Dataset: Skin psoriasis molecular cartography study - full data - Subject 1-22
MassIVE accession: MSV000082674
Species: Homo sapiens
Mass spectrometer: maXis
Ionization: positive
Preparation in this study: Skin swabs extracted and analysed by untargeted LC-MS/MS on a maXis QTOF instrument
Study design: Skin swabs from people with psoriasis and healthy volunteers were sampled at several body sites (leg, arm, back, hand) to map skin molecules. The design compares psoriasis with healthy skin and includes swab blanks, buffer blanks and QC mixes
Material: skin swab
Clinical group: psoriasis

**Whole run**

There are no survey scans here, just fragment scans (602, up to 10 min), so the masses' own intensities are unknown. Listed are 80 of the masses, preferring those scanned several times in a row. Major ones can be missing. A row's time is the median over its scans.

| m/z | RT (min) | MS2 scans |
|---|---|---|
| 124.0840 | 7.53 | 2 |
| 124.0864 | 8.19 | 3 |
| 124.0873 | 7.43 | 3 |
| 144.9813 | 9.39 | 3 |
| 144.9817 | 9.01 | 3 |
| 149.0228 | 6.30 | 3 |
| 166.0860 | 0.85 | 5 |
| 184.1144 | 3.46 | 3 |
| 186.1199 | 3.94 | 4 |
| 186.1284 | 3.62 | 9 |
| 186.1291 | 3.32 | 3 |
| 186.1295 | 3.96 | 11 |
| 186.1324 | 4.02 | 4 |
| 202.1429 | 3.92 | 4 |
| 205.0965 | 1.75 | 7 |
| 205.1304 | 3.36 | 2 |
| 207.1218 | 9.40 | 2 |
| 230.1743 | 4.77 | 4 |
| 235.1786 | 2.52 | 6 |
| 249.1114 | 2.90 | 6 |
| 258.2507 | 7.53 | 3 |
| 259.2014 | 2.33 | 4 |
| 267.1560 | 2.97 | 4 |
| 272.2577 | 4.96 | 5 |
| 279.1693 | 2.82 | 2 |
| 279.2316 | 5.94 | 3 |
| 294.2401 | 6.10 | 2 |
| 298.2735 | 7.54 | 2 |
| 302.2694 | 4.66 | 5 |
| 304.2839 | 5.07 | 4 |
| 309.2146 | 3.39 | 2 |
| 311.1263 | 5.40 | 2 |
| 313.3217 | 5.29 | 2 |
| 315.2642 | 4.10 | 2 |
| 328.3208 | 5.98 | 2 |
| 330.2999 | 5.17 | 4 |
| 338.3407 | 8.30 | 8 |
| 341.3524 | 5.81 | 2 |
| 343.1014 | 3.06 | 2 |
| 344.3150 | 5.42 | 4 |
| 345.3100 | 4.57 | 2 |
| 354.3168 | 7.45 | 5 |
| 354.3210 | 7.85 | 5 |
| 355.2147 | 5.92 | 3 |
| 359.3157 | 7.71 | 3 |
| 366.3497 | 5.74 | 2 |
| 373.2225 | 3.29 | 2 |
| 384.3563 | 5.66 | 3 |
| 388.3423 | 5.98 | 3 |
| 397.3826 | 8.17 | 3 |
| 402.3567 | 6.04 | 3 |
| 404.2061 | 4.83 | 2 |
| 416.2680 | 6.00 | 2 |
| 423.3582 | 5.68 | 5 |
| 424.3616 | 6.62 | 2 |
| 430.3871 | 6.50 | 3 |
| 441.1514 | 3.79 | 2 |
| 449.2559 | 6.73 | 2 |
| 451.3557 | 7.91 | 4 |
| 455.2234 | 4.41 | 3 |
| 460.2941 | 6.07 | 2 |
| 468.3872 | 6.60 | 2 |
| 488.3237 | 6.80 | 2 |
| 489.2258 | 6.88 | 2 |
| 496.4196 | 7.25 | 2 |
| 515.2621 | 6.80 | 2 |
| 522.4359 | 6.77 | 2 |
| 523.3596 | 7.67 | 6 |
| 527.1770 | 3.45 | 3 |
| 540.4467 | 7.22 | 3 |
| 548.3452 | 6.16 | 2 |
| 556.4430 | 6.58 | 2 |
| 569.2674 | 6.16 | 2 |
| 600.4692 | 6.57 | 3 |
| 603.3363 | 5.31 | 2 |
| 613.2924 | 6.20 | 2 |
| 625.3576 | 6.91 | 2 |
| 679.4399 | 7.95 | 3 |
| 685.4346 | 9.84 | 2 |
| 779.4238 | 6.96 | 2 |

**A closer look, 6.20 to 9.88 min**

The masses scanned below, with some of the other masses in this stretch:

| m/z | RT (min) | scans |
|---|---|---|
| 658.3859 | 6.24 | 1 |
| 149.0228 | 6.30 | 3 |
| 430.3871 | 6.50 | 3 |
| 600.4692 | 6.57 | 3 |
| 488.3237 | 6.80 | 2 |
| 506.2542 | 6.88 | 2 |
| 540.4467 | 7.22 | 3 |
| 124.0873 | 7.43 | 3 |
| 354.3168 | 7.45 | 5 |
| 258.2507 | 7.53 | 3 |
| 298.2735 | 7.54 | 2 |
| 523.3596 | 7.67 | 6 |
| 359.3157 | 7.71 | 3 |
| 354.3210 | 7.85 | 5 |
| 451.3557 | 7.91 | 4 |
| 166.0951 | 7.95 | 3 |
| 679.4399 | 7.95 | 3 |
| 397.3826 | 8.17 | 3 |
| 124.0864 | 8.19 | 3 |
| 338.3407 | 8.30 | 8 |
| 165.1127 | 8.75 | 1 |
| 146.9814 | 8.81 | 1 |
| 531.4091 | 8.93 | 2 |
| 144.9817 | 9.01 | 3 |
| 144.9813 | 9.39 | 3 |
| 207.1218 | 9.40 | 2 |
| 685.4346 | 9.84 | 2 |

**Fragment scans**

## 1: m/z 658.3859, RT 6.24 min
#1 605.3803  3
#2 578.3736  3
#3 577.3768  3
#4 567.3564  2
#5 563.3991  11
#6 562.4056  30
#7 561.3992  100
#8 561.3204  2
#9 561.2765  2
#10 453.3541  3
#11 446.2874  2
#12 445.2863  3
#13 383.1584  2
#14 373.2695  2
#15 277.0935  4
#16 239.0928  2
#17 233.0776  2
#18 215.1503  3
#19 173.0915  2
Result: Ion formula probably C28H61NNaO12S+. Another ion of the same compound would help confirm this. Confidence 0.59.
Fragment ions:
- m/z 561.3992 C28H58NaO9+ (loss of H3NO3S)

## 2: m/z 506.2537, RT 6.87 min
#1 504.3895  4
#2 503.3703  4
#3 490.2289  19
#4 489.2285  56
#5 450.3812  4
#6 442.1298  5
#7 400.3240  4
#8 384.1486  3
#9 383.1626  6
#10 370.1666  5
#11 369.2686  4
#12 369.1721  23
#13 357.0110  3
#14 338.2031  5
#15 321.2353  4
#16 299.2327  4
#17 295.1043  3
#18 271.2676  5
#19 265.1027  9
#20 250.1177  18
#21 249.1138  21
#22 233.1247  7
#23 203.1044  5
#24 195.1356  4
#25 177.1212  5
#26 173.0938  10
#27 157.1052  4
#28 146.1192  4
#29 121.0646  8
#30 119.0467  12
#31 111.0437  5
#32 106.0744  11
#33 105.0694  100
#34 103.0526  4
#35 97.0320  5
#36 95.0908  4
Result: The ion is C30H36NO6+. Confidence 0.93.
Fragment ions:
- m/z 105.0694 C8H9+
- m/z 111.0437 C6H7O2+
- m/z 121.0646 C8H9O+
- m/z 265.1027 C21H13+
- m/z 370.1666 C21H24NO5+
- m/z 489.2285 C30H33O6+ (loss of NH3)

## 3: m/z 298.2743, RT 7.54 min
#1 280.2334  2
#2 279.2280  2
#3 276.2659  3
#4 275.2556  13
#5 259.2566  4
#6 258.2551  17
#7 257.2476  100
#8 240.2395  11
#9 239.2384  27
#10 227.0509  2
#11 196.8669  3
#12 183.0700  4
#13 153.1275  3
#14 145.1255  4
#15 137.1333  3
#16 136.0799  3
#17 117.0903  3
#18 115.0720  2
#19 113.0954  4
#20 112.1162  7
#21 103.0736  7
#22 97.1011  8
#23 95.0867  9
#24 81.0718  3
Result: The ion is C18H36NO2+. Confidence 0.95.
Fragment ions:
- m/z 95.0867 C7H11+
- m/z 97.1011 C7H13+
- m/z 113.0954 C7H13O+
- m/z 239.2384 C16H31O+ (loss of C2H5NO)
- m/z 257.2476 C16H33O2+ (loss of C2H3N)

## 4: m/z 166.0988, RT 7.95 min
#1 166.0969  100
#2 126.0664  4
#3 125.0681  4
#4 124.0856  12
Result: Likely formula C8H11N3O ([M+H]+, ion C8H12N3O+). Confidence 0.99. Class: Organonitrogen compounds.
Ranked candidates for C8H11N3O [M+H]+:
- N-(4,6-dimethylpyrimidin-2-yl)acetamide, CC(=O)Nc1nc(C)cc(C)n1 (5%)
- CC(=O)Nc1cnc(C)nc1C (in silico) (5%)
- something else (90%)
Fragment ions:
- m/z 124.0856 C6H10N3+ (loss of C2H2O)
- m/z 126.0664 C5H8N3O+ (loss of C3H4)
- m/z 166.0969 precursor

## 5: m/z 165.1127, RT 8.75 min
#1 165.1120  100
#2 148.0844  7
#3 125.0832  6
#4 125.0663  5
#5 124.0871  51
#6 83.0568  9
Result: The ion is C8H13N4+. Confidence 1.00.
Fragment ions:
- m/z 124.0871 C6H10N3+ (loss of C2H3N)
- m/z 125.0832 C5H9N4+ (loss of C3H4)
- m/z 165.1120 precursor

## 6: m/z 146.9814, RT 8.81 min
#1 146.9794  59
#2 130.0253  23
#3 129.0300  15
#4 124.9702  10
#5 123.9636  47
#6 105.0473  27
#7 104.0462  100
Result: Reads as inorganic or metal-containing ion. A better scan would help confirm this. Confidence 0.56.

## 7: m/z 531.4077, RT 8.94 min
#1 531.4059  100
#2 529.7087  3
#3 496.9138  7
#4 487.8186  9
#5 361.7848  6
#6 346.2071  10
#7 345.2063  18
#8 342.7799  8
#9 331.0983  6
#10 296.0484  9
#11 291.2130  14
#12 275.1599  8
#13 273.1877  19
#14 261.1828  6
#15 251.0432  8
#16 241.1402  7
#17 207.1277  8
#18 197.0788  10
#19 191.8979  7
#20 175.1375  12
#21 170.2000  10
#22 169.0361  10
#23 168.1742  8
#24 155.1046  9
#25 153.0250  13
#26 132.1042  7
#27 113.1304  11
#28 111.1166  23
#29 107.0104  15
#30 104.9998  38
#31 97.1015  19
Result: The ion is C30H59O5S+. A better scan would help confirm this.

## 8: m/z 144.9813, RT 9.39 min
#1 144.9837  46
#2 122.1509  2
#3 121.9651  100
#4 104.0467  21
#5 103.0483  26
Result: Ion formula probably C2H7ClO3P+. A better scan would help confirm this. Some main peaks are unassigned, so the spectrum may be mixed.

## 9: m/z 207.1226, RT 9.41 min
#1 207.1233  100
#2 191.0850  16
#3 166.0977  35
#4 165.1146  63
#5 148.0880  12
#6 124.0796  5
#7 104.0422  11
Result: Ion formula probably C10H15N4O+.

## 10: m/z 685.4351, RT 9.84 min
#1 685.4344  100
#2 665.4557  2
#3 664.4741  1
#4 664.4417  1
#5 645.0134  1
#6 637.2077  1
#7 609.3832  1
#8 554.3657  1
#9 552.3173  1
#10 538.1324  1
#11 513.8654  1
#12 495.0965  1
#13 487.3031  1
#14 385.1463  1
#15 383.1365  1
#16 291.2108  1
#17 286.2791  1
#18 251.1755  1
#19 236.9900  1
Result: Ion formula probably C42H63NaO4P+. Another ion of the same compound would help confirm this.

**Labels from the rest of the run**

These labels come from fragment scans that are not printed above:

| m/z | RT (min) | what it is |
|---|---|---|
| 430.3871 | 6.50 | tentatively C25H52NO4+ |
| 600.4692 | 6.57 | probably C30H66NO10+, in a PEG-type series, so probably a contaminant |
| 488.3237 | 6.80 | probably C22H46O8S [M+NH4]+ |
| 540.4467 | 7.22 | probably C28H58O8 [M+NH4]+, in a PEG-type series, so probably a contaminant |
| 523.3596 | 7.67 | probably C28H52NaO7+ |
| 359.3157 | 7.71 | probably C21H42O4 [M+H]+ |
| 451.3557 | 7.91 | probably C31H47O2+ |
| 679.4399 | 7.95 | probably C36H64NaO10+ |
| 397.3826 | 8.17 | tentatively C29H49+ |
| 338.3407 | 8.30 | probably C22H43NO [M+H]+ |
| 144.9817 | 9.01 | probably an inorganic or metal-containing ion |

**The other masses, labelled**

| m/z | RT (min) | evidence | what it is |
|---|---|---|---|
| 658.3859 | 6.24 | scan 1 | tentatively C28H61NNaO12S+ |
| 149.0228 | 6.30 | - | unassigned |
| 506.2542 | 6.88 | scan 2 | C30H36NO6+ |
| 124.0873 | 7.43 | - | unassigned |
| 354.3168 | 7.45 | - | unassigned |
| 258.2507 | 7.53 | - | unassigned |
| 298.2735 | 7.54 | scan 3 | C18H36NO2+ |
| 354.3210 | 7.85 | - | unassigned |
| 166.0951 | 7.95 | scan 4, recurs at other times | probably C8H11N3O [M+H]+ (perhaps background, or a peak's tail) |
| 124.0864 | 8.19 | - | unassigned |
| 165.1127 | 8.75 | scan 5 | C8H13N4+ |
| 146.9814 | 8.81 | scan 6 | probably an inorganic or metal-containing ion |
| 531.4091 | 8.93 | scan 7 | probably C30H59O5S+ |
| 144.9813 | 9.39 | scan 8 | tentatively C2H7ClO3P+ (the spectrum may be mixed) |
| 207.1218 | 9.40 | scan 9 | tentatively C10H15N4O+ |
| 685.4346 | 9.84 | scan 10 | tentatively C42H63NaO4P+ |